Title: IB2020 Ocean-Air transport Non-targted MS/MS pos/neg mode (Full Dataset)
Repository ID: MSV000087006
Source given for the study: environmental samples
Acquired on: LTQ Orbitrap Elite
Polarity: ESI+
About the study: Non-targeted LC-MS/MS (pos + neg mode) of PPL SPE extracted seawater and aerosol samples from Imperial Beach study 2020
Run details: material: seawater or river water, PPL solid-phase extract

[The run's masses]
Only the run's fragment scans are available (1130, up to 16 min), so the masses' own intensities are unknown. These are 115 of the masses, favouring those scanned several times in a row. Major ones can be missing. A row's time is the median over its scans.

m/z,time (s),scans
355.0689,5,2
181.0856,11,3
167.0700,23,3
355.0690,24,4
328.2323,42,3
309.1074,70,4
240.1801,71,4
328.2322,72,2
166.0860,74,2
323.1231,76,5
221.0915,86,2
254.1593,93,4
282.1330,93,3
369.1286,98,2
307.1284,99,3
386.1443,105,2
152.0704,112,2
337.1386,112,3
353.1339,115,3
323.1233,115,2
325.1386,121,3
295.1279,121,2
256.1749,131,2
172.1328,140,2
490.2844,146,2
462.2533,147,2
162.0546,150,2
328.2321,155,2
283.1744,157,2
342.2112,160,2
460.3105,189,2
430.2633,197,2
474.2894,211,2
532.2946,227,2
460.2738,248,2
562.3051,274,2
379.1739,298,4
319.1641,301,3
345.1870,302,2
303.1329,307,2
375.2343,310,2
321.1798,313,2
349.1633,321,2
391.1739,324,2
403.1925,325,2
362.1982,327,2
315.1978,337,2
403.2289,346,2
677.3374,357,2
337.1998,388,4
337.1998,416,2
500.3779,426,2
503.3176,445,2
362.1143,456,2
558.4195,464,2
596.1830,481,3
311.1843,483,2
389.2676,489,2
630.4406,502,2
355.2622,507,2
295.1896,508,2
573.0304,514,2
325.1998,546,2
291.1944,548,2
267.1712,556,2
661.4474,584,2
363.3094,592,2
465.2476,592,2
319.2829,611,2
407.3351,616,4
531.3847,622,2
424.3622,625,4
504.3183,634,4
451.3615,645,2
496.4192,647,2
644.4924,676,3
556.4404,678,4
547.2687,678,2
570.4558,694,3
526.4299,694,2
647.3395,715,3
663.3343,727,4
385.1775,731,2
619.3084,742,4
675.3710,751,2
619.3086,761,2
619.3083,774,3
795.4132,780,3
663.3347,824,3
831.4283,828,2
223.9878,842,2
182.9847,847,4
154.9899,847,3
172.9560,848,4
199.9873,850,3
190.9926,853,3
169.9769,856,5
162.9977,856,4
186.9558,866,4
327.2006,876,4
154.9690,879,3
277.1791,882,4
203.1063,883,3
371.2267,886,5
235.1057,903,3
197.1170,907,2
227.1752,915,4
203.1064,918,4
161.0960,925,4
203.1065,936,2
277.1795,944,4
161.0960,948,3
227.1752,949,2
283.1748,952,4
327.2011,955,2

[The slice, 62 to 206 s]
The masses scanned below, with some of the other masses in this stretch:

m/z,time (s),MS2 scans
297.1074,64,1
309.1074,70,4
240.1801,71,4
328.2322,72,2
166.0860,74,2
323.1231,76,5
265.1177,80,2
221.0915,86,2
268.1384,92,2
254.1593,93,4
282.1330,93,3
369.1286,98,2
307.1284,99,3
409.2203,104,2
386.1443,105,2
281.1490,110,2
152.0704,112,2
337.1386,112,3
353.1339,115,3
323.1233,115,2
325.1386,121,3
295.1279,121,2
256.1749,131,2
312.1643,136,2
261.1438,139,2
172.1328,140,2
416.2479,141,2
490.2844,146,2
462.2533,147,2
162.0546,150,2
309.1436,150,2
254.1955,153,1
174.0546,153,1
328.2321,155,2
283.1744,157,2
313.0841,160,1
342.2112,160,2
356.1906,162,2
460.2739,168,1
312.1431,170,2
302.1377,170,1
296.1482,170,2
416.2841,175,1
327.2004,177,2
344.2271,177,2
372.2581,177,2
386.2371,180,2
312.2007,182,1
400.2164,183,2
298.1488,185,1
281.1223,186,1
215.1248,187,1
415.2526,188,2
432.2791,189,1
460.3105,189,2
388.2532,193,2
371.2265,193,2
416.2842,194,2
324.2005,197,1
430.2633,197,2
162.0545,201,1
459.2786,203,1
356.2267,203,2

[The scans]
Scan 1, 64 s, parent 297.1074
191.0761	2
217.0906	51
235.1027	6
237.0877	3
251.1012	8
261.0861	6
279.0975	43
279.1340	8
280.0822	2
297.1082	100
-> Losses from the precursor: 2 H2O to 261.0861, CH2O2 to 251.1012.

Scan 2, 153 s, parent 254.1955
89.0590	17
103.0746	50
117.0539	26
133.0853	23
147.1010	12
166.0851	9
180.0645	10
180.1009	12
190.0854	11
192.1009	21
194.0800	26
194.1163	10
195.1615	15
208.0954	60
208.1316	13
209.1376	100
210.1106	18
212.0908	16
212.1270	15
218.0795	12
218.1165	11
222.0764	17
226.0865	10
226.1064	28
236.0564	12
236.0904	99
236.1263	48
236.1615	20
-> Tentative composition C11H28NO5+. This scan alone may not settle the call.

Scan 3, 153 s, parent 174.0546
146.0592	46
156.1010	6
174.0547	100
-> [M+H]+ of C10H7NO2; best candidate, uncertain: 2-quinolinecarboxylic acid, O=C(O)c1ccc2ccccc2n1. This scan alone may not settle the call.
Ranked candidates for C10H7NO2 [M+H]+:
2-quinolinecarboxylic acid, O=C(O)c1ccc2ccccc2n1 66%
other 34%

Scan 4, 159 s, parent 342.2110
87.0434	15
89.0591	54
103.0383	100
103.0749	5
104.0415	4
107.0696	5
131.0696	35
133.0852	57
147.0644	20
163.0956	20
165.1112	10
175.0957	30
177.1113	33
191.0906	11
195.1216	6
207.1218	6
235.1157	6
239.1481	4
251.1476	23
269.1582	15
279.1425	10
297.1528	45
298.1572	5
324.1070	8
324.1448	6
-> Fragment formulas: 133.0852 C6H13O3+, 103.0383 C4H7O3+, 89.0591 C4H9O2+. [M+NH4]+ of C14H28O8; a weak lead is CCOC(=O)COCCOCCOCCOCCOCCO or something close to it.
Ranked candidates for C14H28O8 [M+NH4]+:
CCOC(=O)COCCOCCOCCOCCOCCO 42%
other 58%

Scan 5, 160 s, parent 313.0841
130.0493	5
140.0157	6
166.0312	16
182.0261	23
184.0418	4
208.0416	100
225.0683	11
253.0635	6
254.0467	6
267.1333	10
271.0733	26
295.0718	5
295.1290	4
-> Peaks explained: 271.0733 C11H15N2O4S+, 208.0416 C10H10NO2S+. [M+H]+ of C13H16N2O5S, probably Acetaminophen mercapturate, CC(=O)Nc1ccc(O)c(SCC(NC(C)=O)C(=O)O)c1. Class: Carboxylic acids and derivatives.
Ranked candidates for C13H16N2O5S [M+H]+:
Acetaminophen mercapturate, CC(=O)Nc1ccc(O)c(SCC(NC(C)=O)C(=O)O)c1 74%
other 26%

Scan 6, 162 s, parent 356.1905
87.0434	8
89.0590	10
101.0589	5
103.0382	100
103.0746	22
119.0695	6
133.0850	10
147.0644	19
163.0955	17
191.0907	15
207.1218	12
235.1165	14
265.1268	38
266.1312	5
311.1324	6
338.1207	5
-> Fragment formulas: 265.1268 C11H21O7+, 147.0644 C6H11O4+, 103.0746 C5H11O2+, 103.0382 C4H7O3+. C14H30NO9+; most likely C14H26O9 as [M+NH4]+. No structure assigned.
Ranked candidates for C14H26O9 [M+NH4]+:
CCOC(=O)COCCOCCOCCOCCOCC(=O)O 21%
other 79%

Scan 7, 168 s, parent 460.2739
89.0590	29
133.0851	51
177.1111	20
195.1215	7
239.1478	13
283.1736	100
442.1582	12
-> Fragments: 283.1736 C12H27O7+, 177.1111 C8H17O4+, 133.0851 C6H13O3+, 89.0590 C4H9O2+. Tentative composition C19H42NO11+.
Ranked candidates for C19H38O11 [M+NH4]+:
O=C(O)CCOCCOCCOCCOCCOCCOCCOCCOCCO 12%
OCCOCCOCCOCCOCCOCCOC1CC(CO)C(O)C(O)C1O (in silico) 5%
other 83%

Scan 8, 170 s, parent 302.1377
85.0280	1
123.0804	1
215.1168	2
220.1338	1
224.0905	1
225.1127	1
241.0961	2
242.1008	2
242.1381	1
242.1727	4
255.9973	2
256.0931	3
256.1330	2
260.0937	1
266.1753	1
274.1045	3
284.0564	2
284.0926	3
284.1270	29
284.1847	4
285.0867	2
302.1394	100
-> Tentative formulas, best first: C17H20NO4+, score 0.69. Top candidate: [M+H]+ of C17H19NO4. Under C17H20NO4+: assigned ions: 284.1270 C17H18NO3+, 224.0905 C11H14NO4+, 123.0804 C8H11O+, 85.0280 C4H5O2+. Losses from the precursor: H2O to 284.1270.

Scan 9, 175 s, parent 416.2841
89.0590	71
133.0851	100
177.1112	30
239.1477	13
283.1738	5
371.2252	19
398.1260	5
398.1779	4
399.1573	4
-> Fragment formulas: 371.2252 C16H35O9+, 177.1112 C8H17O4+, 133.0851 C6H13O3+, 89.0590 C4H9O2+. C18H42NO9+; most likely C18H38O9 as [M+NH4]+. No structure assigned.
Ranked candidates for C18H38O9 [M+NH4]+:
3,6,9,12,15,18,21,24-octaoxahexacosan-1-ol, CCOCCOCCOCCOCCOCCOCCOCCOCCO 41%
other 59%

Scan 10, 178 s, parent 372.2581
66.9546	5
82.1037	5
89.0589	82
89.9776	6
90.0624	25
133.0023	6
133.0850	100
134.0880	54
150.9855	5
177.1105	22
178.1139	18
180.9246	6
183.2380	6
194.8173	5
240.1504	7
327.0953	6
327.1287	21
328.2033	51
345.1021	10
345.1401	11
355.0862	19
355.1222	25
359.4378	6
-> Peaks explained: 177.1105 C8H17O4+, 133.0850 C6H13O3+, 89.0589 C4H9O2+. [M+NH4]+ of C16H34O8; best candidate, uncertain: CCOCCOCCOCCOCCOCCOCCOCCO. Some main peaks are unassigned, so the spectrum may be mixed.

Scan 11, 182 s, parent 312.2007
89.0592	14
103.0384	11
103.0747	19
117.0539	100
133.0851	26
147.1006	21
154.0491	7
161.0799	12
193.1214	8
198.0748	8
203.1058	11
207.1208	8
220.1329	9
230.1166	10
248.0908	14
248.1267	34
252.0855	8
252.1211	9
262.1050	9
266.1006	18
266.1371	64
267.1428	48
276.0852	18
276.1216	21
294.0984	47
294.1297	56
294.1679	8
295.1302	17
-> Tentative composition C13H30NO7+. This scan alone may not settle the call.

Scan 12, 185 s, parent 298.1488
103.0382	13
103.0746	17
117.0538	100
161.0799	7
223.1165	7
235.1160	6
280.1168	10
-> Fragment formulas: 161.0799 C7H13O4+, 117.0538 C5H9O3+, 103.0746 C5H11O2+, 103.0382 C4H7O3+. [M+NH4]+ of C11H20O8; best candidate, uncertain: COC(=O)COCCOCCOCCOCC(=O)O.
Ranked candidates for C11H20O8 [M+NH4]+:
COC(=O)COCCOCCOCCOCC(=O)O 56%
other 44%

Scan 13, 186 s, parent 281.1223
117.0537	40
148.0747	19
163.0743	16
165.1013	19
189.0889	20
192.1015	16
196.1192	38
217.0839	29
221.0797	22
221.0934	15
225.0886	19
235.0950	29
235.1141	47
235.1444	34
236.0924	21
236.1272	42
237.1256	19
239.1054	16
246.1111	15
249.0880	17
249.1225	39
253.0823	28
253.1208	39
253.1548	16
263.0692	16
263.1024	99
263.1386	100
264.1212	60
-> Ion formula C11H21O8+; adduct and structure open. This scan alone may not settle the call.

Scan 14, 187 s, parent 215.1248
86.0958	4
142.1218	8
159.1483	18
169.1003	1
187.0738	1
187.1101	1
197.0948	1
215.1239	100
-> By mass alone: 142.1218 C8H16NO+, 86.0958 C5H12N+. Commonly read as 86.0958 (leucine or isoleucine immonium), though other structures fit.

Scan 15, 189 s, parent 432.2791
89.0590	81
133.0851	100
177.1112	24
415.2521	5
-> Fragment formulas: 415.2521 C18H39O10+, 177.1112 C8H17O4+, 133.0851 C6H13O3+, 89.0590 C4H9O2+. [M+NH4]+ of C18H38O10, probably Nonaethylene glycol, OCCOCCOCCOCCOCCOCCOCCOCCOCCO.
Ranked candidates for C18H38O10 [M+NH4]+:
Nonaethylene glycol, OCCOCCOCCOCCOCCOCCOCCOCCOCCO 88%
other 12%

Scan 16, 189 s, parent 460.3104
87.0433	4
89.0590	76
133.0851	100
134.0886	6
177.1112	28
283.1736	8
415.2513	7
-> Fragment formulas: 177.1112 C8H17O4+, 133.0851 C6H13O3+, 89.0590 C4H9O2+. [M+NH4]+ of C20H42O10; best candidate, uncertain: PEG-10EO, CCOCCOCCOCCOCCOCCOCCOCCOCCOCCO. Class: Organooxygen compounds.
Ranked candidates for C20H42O10 [M+NH4]+:
PEG-10EO, CCOCCOCCOCCOCCOCCOCCOCCOCCOCCO 54%
other 46%

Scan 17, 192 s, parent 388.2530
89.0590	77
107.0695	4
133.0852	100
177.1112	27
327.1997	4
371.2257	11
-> Peaks explained: 371.2257 C16H35O9+, 177.1112 C8H17O4+, 133.0852 C6H13O3+, 89.0590 C4H9O2+. [M+NH4]+ of C16H34O9, probably Octaethylene glycol, OCCOCCOCCOCCOCCOCCOCCOCCO.
Ranked candidates for C16H34O9 [M+NH4]+:
Octaethylene glycol, OCCOCCOCCOCCOCCOCCOCCOCCO 90%
other 10%

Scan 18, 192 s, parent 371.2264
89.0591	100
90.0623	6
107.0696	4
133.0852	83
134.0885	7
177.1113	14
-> Elutes with scan 17, and together they fit one molecule, C16H34O9, as [M+NH4]+ there and [M+H]+ here. [M+H]+ of C16H34O9; best candidate, uncertain: Octaethylene glycol, OCCOCCOCCOCCOCCOCCOCCOCCO. Class: Organooxygen compounds.
Ranked candidates for C16H34O9 [M+H]+:
Octaethylene glycol, OCCOCCOCCOCCOCCOCCOCCOCCO 57%
other 43%

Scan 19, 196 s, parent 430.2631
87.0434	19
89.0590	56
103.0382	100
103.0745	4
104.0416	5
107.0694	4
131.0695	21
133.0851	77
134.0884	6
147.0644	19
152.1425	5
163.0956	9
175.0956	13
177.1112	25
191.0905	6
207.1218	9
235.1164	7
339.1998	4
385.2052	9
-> Peaks explained: 133.0851 C6H13O3+, 103.0382 C4H7O3+. [M+NH4]+ of C18H36O10; best candidate, uncertain: CCOC(=O)COCCOCCOCCOCCOCCOCCOCCO. Class: Carboxylic acids and derivatives.
Ranked candidates for C18H36O10 [M+NH4]+:
CCOC(=O)COCCOCCOCCOCCOCCOCCOCCO 68%
COC(=O)CCOCCOCCOCCOCCOCCOCCOCCO 5%
other 27%

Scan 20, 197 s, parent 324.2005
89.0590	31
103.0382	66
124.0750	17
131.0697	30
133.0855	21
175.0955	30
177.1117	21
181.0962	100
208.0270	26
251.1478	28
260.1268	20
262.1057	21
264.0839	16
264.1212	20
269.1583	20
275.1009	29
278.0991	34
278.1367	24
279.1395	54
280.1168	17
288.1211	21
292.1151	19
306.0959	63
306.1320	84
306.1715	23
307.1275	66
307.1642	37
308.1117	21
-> By mass alone: 133.0855 C6H13O3+, 131.0697 C6H11O3+, 124.0750 C7H10NO+, 103.0382 C4H7O3+, 89.0590 C4H9O2+. Commonly read as 133.0855 (polyethylene glycol unit), 89.0590 (polyethylene glycol unit), though other structures fit.

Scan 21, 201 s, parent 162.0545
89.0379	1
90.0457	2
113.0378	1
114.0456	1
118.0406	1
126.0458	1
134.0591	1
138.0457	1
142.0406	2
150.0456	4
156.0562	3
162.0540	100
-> Fragments: 134.0591 C8H8NO+, 89.0379 C7H5+. Ion formula C9H8NO2+; adduct and structure open.

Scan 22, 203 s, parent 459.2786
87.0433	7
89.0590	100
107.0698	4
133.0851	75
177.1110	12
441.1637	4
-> Assigned product ions: 177.1110 C8H17O4+, 133.0851 C6H13O3+, 89.0590 C4H9O2+, 87.0433 C4H7O2+. [M+H]+ of C20H42O11, probably decaethylene glycol, OCCOCCOCCOCCOCCOCCOCCOCCOCCOCCO.
Ranked candidates for C20H42O11 [M+H]+:
decaethylene glycol, OCCOCCOCCOCCOCCOCCOCCOCCOCCOCCO 71%
other 29%

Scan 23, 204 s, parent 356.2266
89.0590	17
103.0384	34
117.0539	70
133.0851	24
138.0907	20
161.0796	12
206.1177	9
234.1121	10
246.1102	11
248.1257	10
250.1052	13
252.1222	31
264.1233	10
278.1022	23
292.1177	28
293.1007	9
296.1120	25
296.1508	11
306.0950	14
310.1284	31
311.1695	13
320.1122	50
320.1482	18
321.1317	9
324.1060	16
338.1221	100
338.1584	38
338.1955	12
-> Ion formula C15H34NO8+; adduct and structure open. This scan alone may not settle the call.

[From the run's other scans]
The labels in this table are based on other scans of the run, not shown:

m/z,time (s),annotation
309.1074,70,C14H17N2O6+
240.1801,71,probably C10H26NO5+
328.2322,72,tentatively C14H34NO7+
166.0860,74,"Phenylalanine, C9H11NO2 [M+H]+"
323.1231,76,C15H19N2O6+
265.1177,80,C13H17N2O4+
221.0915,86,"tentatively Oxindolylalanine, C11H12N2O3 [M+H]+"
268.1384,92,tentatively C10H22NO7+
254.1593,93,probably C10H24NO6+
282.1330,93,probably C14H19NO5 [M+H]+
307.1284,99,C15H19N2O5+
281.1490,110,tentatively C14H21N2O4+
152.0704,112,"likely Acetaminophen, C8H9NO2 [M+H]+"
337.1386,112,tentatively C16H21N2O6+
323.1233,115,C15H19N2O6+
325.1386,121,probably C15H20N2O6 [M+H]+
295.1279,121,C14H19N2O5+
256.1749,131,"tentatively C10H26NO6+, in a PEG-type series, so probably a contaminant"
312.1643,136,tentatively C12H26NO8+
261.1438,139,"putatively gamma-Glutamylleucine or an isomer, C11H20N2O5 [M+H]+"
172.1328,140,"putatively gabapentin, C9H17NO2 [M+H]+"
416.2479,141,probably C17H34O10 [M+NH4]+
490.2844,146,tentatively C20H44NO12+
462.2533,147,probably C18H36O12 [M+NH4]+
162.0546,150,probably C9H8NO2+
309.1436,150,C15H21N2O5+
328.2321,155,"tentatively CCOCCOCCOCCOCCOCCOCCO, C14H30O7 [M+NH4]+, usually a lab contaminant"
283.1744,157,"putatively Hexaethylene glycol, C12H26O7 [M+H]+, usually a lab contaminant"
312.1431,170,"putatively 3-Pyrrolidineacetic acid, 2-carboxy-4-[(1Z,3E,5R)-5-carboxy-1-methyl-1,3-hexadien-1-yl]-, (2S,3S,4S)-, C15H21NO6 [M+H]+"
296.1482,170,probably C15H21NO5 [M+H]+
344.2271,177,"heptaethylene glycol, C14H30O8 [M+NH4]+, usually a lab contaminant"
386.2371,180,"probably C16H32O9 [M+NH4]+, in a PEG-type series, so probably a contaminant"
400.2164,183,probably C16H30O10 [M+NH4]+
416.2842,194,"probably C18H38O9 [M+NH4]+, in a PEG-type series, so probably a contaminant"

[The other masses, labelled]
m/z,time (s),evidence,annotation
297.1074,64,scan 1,unknown
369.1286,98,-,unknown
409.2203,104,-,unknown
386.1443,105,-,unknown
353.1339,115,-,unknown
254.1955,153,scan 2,tentatively C11H28NO5+
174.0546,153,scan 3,"tentatively 2-quinolinecarboxylic acid, C10H7NO2 [M+H]+"
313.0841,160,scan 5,"likely Acetaminophen mercapturate, C13H16N2O5S [M+H]+"
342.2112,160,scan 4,"tentatively CCOC(=O)COCCOCCOCCOCCOCCO or an isomer, C14H28O8 [M+NH4]+, usually a lab contaminant"
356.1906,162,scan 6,probably C14H26O9 [M+NH4]+
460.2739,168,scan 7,tentatively C19H42NO11+
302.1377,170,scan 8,unknown
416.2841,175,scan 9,"probably C18H38O9 [M+NH4]+, in a PEG-type series, so probably a contaminant"
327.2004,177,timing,"probably [M+H]+ of the molecule that gives 344.2271 (heptaethylene glycol), usually a lab contaminant"
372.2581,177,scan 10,"tentatively CCOCCOCCOCCOCCOCCOCCOCCO, C16H34O8 [M+NH4]+ (the spectrum may be mixed), usually a lab contaminant"
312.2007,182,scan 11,"tentatively C13H30NO7+, in a PEG-type series, so probably a contaminant"
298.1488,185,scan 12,"tentatively COC(=O)COCCOCCOCCOCC(=O)O, C11H20O8 [M+NH4]+, usually a lab contaminant"
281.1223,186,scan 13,probably C11H21O8+
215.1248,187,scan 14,unknown
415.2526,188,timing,"probably [M+H]+ of the molecule that gives 432.2791 (likely Nonaethylene glycol), usually a lab contaminant"
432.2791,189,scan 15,"likely Nonaethylene glycol, C18H38O10 [M+NH4]+, usually a lab contaminant"
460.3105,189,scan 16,"tentatively PEG-10EO, C20H42O10 [M+NH4]+, usually a lab contaminant"
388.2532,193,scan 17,"likely Octaethylene glycol, C16H34O9 [M+NH4]+, usually a lab contaminant"
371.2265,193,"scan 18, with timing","probably [M+H]+ of the molecule that gives 388.2532 (likely Octaethylene glycol), usually a lab contaminant"
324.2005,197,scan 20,unknown
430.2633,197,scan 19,"tentatively CCOC(=O)COCCOCCOCCOCCOCCOCCOCCO, C18H36O10 [M+NH4]+, usually a lab contaminant"
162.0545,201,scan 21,probably C9H8NO2+
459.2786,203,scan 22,"likely decaethylene glycol, C20H42O11 [M+H]+, usually a lab contaminant"
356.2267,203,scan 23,"probably C15H34NO8+, in a PEG-type series, so probably a contaminant"

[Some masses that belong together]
- At 177 s, 2 masses probably come from one molecule, heptaethylene glycol (C14H30O8), usually a lab contaminant: 344.2271 [M+NH4]+ and 327.2004 [M+H]+.
- At 189 s, 2 masses probably come from one molecule, likely Nonaethylene glycol (C18H38O10), usually a lab contaminant: 432.2791 [M+NH4]+ and 415.2526 [M+H]+.
- At 193 s, 2 masses probably come from one molecule, likely Octaethylene glycol (C16H34O9), usually a lab contaminant: 388.2532 [M+NH4]+ and 371.2265 [M+H]+.